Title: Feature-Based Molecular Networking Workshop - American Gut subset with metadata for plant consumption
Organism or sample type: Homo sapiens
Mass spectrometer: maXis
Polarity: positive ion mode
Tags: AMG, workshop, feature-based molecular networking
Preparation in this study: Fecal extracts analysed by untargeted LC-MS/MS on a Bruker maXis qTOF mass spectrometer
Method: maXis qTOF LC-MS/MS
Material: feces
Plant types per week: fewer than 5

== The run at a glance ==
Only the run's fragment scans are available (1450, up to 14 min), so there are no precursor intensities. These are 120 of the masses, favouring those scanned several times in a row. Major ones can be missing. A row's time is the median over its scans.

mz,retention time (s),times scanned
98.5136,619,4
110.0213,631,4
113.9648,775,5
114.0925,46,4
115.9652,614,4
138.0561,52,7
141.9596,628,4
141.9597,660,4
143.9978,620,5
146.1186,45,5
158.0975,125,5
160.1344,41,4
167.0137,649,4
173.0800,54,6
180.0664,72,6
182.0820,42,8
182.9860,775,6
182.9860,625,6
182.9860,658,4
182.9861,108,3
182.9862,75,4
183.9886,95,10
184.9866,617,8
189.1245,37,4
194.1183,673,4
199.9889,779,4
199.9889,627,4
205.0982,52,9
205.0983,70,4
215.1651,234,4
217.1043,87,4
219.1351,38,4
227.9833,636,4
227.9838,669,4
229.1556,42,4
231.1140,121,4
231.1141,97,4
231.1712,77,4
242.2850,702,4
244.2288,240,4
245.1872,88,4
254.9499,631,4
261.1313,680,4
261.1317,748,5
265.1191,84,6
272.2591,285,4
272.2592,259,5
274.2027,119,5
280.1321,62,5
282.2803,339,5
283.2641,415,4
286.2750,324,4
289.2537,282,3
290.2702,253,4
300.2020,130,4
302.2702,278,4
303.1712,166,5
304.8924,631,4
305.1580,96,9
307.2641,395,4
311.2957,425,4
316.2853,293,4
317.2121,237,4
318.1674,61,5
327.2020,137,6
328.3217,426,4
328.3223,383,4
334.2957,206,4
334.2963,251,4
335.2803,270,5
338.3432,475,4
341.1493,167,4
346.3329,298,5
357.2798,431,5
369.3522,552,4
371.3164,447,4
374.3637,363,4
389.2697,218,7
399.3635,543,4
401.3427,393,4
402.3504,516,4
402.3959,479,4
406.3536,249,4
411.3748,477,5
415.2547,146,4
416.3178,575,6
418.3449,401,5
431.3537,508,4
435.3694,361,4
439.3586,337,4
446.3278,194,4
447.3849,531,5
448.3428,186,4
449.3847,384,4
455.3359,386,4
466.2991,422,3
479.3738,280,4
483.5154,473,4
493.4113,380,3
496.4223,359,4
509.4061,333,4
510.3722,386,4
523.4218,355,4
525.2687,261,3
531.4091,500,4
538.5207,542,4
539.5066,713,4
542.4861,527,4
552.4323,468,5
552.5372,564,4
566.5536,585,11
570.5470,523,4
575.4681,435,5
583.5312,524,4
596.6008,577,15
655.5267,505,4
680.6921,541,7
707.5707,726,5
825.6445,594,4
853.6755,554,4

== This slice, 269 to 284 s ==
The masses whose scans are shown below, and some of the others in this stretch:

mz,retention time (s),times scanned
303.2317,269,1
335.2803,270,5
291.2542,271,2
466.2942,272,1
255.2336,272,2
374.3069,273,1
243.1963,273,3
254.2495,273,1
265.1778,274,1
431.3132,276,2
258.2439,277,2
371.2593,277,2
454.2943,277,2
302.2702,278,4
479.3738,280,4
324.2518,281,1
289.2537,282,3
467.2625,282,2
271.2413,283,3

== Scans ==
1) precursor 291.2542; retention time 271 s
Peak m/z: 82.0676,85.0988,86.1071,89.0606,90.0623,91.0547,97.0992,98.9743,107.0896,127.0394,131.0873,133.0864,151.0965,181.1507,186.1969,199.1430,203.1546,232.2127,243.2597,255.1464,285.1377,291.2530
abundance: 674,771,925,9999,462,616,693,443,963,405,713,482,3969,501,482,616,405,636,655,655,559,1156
Likely formula C16H34O4 ([M+H]+, ion C16H35O4+). Likely class: Organooxygen compounds.
Structure candidates for C16H34O4 [M+H]+, most likely first:
- 2-[2-(2-decoxyethoxy)ethoxy]ethanol, CCCCCCCCCCOCCOCCOCCO: 0.44
- 2-[2-[2-(3-methylnonoxy)ethoxy]ethoxy]ethanol, CCCCCCC(C)CCOCCOCCOCCO: 0.04
- 2-[2-[2-(2-methylnonoxy)ethoxy]ethoxy]ethanol, CCCCCCCC(C)COCCOCCOCCO: 0.03
- 2-[2-[2-(7-methylnonoxy)ethoxy]ethoxy]ethanol, CCC(C)CCCCCCOCCOCCOCCO: 0.03
- other: 0.46
Fragment ions:
- 291.2530 precursor
- 151.0965 C6H15O4+
- 91.0547 C7H7+

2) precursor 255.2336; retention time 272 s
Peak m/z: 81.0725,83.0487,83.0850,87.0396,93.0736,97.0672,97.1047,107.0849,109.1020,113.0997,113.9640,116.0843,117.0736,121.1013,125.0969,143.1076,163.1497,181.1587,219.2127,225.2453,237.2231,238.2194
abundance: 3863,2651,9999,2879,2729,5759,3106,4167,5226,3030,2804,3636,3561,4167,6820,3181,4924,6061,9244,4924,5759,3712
Tentative composition C16H31O2+.

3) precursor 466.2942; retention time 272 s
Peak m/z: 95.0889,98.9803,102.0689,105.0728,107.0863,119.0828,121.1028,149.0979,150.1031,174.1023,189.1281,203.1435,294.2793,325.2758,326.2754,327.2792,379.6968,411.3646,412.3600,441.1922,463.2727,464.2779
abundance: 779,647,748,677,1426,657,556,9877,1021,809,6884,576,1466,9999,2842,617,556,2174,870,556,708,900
Lipid: LPE 17:1 (C22H44NO7P, [M+H]+). Double-bond position and branching are not determined.
Fragment ions:
- 325.2758 C20H37O3+
- 294.2793 C19H36NO+
- 203.1435 C14H19O+
- 189.1281 C13H17O+
- 149.0979 C10H13O+
- 121.1028 C9H13+
- 107.0863 C8H11+

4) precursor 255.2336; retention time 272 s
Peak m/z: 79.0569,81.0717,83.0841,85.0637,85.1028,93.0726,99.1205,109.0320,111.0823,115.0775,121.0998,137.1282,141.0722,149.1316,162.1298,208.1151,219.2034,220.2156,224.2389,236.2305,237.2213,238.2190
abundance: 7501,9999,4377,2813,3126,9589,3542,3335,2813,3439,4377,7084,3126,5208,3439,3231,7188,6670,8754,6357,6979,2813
Tentative composition C16H31O2+.

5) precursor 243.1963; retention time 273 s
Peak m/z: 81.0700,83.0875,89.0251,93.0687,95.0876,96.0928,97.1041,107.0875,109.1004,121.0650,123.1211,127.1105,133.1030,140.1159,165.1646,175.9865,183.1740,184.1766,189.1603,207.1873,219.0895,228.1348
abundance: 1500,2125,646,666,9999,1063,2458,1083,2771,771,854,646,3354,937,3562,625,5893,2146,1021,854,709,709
The ion is C14H27O3+. This scan alone may not settle the call. Some main peaks are unassigned, so the spectrum may be mixed.

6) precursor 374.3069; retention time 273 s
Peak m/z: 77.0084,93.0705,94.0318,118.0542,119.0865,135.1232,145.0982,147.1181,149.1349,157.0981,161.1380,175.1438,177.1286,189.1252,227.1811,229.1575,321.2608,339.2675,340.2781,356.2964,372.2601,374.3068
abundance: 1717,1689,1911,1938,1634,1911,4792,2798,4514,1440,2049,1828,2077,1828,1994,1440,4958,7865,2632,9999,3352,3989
The ion is C24H40NO2+. Some main peaks are unassigned, so the spectrum may be mixed.

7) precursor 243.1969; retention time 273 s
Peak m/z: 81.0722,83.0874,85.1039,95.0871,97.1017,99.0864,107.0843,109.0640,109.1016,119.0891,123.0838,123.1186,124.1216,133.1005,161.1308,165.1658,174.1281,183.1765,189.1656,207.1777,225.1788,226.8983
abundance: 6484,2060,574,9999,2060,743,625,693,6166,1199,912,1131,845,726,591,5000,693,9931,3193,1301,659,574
Mass differences fit 3 H2O to 189.1656, C2H4O2 to 183.1765. By mass alone: 174.1281 C12H16N+, 109.1016 C8H13+, 97.1017 C7H13+. Formula: undetermined. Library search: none.

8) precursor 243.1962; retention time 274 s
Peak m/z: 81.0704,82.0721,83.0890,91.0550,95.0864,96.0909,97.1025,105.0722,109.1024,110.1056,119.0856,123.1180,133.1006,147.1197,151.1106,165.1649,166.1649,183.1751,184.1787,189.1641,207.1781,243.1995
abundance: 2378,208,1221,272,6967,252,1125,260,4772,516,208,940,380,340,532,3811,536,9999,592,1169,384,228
The ion is C14H27O3+.
Structure candidates for C14H26O3 [M+H]+, most likely first:
- [(Z)-12-hydroxydodec-9-enyl] acetate, CC(=O)OCCCCCCCCC=CCCO: 0.15
- other: 0.85
Fragment ions:
- 243.1995 precursor
- 189.1641 C14H21+
- 183.1751 C12H23O+
- 165.1649 C12H21+
- 123.1180 C9H15+
- 109.1024 C8H13+
- 97.1025 C7H13+
- 95.0864 C7H11+
- 81.0704 C6H9+

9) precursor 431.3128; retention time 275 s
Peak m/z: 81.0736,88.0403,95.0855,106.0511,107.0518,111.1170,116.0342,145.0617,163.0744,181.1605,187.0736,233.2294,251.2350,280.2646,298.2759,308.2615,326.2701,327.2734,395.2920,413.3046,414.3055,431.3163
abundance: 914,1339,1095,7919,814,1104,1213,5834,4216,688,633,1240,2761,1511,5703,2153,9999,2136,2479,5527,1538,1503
Likely formula C22H42N2O6 ([M+H]+, ion C22H43N2O6+). Likely class: Carboxylic acids and derivatives.
Structure candidates for C22H42N2O6 [M+H]+, most likely first:
- N-3-hydroxy-13-methyl-hexadecanoyl glycyl-serine, CC(C)CCCCCCCCCCCC(O)CC(=O)NCC(=O)NC(CO)C(=O)O: 0.46
- CCCCCCCCCCCCCCC(O)CC(=O)NCC(=O)NC(CO)C(=O)O (in silico): 0.04
- other: 0.50
Fragment ions:
- 431.3163 precursor
- 413.3046 C22H41N2O5+
- 395.2920 C22H39N2O4+
- 326.2701 C19H36NO3+
- 308.2615 C19H34NO2+
- 298.2759 C18H36NO2+
- 280.2646 C18H34NO+
- 181.1605 C12H21O+
- 145.0617 C5H9N2O3+
- 116.0342 C4H6NO3+
- 111.1170 C8H15+
- 106.0511 C3H8NO3+
- 95.0855 C7H11+
- 88.0403 C3H6NO2+

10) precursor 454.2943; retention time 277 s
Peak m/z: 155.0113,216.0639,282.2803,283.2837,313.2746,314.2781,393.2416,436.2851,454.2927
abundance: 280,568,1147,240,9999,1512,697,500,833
lysophosphatidylethanolamine; LPE 16:0; C21H44NO7P; [M+H]+.
Fragment ions:
- 454.2927 precursor
- 436.2851 C21H43NO6P+
- 393.2416 C19H38O6P+
- 313.2746 C19H37O3+
- 282.2803 C18H36NO+
- 216.0639 C5H15NO6P+

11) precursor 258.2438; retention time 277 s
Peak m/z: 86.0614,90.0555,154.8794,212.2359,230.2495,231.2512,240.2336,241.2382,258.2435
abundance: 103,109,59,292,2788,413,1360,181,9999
Likely formula C15H31NO2 ([M+H]+, ion C15H32NO2+).
Fragment ions:
- 258.2435 precursor
- 240.2336 C15H30NO+
- 230.2495 C14H32NO+

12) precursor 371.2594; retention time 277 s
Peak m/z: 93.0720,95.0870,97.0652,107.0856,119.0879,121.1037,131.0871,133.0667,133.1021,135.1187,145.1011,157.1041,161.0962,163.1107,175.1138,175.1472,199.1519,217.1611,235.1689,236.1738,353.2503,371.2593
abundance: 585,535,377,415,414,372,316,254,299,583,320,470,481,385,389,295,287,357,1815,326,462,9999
The ion is C24H35O3+. This scan alone may not settle the call.

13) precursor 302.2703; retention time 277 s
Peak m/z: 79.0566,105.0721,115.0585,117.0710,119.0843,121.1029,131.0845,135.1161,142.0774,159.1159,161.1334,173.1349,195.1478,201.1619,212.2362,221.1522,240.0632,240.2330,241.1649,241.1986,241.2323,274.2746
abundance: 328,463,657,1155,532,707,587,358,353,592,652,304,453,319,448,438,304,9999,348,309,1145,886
Likely formula C17H35NO3 ([M+H]+, ion C17H36NO3+).
Structure candidates for C17H35NO3 [M+H]+, most likely first:
- N-[3-(2-hydroxyethoxy)propyl]dodecanamide, CCCCCCCCCCCC(=O)NCCCOCCO: 0.38
- other: 0.62
Fragment ions:
- 274.2746 C16H36NO2+
- 240.2330 C15H30NO+
- 161.1334 C12H17+
- 117.0710 C9H9+

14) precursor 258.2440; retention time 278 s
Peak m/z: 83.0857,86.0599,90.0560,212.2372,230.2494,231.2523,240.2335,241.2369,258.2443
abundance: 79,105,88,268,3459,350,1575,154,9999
Likely formula C15H31NO2 ([M+H]+, ion C15H32NO2+).
Fragment ions:
- 258.2443 precursor
- 240.2335 C15H30NO+
- 230.2494 C14H32NO+
- 212.2372 C14H30N+

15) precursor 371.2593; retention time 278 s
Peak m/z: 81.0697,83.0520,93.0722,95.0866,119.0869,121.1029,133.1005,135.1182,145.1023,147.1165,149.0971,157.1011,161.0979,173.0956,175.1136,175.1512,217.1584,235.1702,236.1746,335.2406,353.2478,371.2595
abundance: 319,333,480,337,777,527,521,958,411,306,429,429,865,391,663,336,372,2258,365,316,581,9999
The ion is C24H35O3+.
Fragment ions:
- 371.2595 precursor
- 353.2478 C24H33O2+
- 335.2406 C24H31O+
- 235.1702 C15H23O2+
- 175.1136 C12H15O+
- 161.0979 C11H13O+
- 157.1011 C12H13+
- 149.0971 C10H13O+
- 145.1023 C11H13+
- 135.1182 C10H15+
- 119.0869 C9H11+
- 95.0866 C7H11+
- 81.0697 C6H9+

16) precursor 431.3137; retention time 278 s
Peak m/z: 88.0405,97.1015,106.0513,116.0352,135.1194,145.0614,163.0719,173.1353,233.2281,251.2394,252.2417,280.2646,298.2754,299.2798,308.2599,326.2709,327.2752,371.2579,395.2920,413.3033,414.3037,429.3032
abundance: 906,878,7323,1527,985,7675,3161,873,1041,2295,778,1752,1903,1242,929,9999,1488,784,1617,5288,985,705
Likely formula C22H42N2O6 ([M+H]+, ion C22H43N2O6+).
Structure candidates for C22H42N2O6 [M+H]+, most likely first:
- N-3-hydroxy-13-methyl-hexadecanoyl glycyl-serine, CC(C)CCCCCCCCCCCC(O)CC(=O)NCC(=O)NC(CO)C(=O)O: 0.46
- CCCCCCCCCCCCCCC(O)CC(=O)NCC(=O)NC(CO)C(=O)O (in silico): 0.04
- other: 0.50
Fragment ions:
- 413.3033 C22H41N2O5+
- 395.2920 C22H39N2O4+
- 371.2579 C19H35N2O5+
- 326.2709 C19H36NO3+
- 308.2599 C19H34NO2+
- 298.2754 C18H36NO2+
- 280.2646 C18H34NO+
- 251.2394 C17H31O+
- 233.2281 C17H29+
- 163.0719 C5H11N2O4+
- 145.0614 C5H9N2O3+
- 116.0352 C4H6NO3+
- 106.0513 C3H8NO3+
- 97.1015 C7H13+
- 88.0405 C3H6NO2+

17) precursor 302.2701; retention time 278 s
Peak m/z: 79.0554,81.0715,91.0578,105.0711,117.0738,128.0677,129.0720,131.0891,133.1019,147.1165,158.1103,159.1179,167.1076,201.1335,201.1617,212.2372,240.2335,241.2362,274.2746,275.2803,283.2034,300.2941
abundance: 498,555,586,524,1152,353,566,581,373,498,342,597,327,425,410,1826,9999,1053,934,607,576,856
Likely formula C17H35NO3 ([M+H]+, ion C17H36NO3+).
Structure candidates for C17H35NO3 [M+H]+, most likely first:
- N-[3-(2-hydroxyethoxy)propyl]dodecanamide, CCCCCCCCCCCC(=O)NCCCOCCO: 0.31
- other: 0.69
Fragment ions:
- 274.2746 C16H36NO2+
- 240.2335 C15H30NO+
- 212.2372 C14H30N+
- 159.1179 C12H15+
- 105.0711 C8H9+
- 79.0554 C6H7+

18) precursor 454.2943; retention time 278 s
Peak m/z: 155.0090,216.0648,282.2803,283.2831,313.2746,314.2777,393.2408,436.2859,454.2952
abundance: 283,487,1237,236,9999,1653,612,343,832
Lipid: LPE 16:0 (C21H44NO7P, [M+H]+).
Fragment ions:
- 454.2952 precursor
- 393.2408 C19H38O6P+
- 313.2746 C19H37O3+
- 282.2803 C18H36NO+
- 216.0648 C5H15NO6P+

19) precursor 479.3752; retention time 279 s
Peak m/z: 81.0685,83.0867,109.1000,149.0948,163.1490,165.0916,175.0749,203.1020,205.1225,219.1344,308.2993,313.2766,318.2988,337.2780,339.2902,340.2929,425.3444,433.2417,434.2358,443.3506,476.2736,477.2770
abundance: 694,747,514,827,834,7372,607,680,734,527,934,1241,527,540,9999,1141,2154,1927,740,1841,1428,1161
Tentative composition C29H51O5+.
Fragment ions:
- 425.3444 C29H45O2+
- 339.2902 C21H39O3+
- 313.2766 C19H37O3+
- 205.1225 C13H17O2+
- 165.0916 C10H13O2+
- 163.1490 C12H19+
- 83.0867 C6H11+

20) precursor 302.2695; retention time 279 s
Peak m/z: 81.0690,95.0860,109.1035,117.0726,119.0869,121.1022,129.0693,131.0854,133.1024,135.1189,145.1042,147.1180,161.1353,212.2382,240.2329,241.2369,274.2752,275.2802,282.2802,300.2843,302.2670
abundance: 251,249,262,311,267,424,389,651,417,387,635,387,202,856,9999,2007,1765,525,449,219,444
Likely formula C17H35NO3 ([M+H]+, ion C17H36NO3+).
Fragment ions:
- 274.2752 C16H36NO2+
- 240.2329 C15H30NO+
- 212.2382 C14H30N+
- 133.1024 C10H13+
- 131.0854 C10H11+
- 121.1022 C9H13+

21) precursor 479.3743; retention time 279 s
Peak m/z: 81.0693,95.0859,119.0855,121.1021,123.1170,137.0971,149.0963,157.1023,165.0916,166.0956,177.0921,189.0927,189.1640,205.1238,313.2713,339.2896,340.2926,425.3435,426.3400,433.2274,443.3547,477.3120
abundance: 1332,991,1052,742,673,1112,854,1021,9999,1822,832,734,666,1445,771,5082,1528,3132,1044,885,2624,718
[M+H]+ of C29H50O5; a weak lead is CCC(O)C(O)CCC(C)(O)CCCC(C)CCCC1(C)CCc2c(C)c(O)c(C)c(C)c2O1 or something close to it.
Fragment ions:
- 443.3547 C29H47O3+
- 425.3435 C29H45O2+
- 339.2896 C21H39O3+
- 205.1238 C13H17O2+
- 189.1640 C14H21+
- 189.0927 C12H13O2+
- 177.0921 C11H13O2+
- 165.0916 C10H13O2+
- 157.1023 C12H13+
- 149.0963 C10H13O+
- 137.0971 C9H13O+
- 123.1170 C9H15+
- 121.1021 C9H13+
- 119.0855 C9H11+
- 95.0859 C7H11+

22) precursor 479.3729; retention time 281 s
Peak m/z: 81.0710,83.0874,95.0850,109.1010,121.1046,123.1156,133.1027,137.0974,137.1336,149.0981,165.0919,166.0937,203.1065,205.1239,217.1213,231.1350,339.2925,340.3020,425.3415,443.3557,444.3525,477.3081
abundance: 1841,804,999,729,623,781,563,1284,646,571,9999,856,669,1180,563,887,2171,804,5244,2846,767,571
Likely formula C29H50O5 ([M+H]+, ion C29H51O5+). Likely class: Prenol lipids.
Structure candidates for C29H50O5 [M+H]+, most likely first:
- Cc1c(C)c2c(c(C)c1O)CCC(C)(CCCC(C)CCCC(C)(O)CCC(O)C(C)(C)O)O2: 0.29
- Cc1c(C)c2c(c(C)c1O)CCC(C)(CCCC(CO)CCCC(CO)CCCC(C)CO)O2: 0.07
- CCC(O)C(O)CCC(C)(O)CCCC(C)CCCC1(C)CCc2c(C)c(O)c(C)c(C)c2O1: 0.06
- other: 0.58
Fragment ions:
- 443.3557 C29H47O3+
- 425.3415 C29H45O2+
- 339.2925 C21H39O3+
- 205.1239 C13H17O2+
- 165.0919 C10H13O2+
- 137.1336 C10H17+
- 137.0974 C9H13O+
- 133.1027 C10H13+
- 109.1010 C8H13+
- 81.0710 C6H9+

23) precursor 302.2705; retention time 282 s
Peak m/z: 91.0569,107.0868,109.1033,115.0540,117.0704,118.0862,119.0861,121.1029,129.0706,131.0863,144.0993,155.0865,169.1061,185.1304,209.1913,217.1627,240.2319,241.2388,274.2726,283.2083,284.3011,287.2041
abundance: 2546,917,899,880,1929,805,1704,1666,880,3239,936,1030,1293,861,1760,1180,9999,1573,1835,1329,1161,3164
Tentative composition C17H36NO3+. This scan alone may not settle the call.

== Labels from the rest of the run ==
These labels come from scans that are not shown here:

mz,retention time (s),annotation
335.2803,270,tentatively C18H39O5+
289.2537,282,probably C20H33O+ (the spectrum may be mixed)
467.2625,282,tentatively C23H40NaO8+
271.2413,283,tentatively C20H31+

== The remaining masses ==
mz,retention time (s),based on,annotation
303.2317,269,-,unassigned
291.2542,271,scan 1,probably C16H34O4 [M+H]+
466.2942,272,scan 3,"LPE 17:1, C22H44NO7P [M+H]+"
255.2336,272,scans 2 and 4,tentatively C16H31O2+
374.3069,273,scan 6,probably C24H40NO2+ (the spectrum may be mixed)
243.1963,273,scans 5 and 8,probably C14H27O3+ (the spectrum may be mixed)
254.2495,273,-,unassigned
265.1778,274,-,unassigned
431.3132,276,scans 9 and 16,probably C22H42N2O6 [M+H]+
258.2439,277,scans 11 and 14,probably C15H31NO2 [M+H]+
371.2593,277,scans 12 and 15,probably C24H35O3+
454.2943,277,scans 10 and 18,"LPE 16:0, C21H44NO7P [M+H]+"
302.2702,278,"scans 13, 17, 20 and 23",probably C17H35NO3 [M+H]+
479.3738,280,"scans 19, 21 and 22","tentatively CCC(O)C(O)CCC(C)(O)CCCC(C)CCCC1(C)CCc2c(C)c(O)c(C)c(C)c2O1 or an isomer, C29H50O5 [M+H]+"
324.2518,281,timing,probably [M+Na]+ of the molecule that gives 302.2702 (C17H35NO3)

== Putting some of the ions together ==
- At 278 s, 2 masses probably come from one molecule, C17H35NO3: 302.2702 [M+H]+ and 324.2518 [M+Na]+.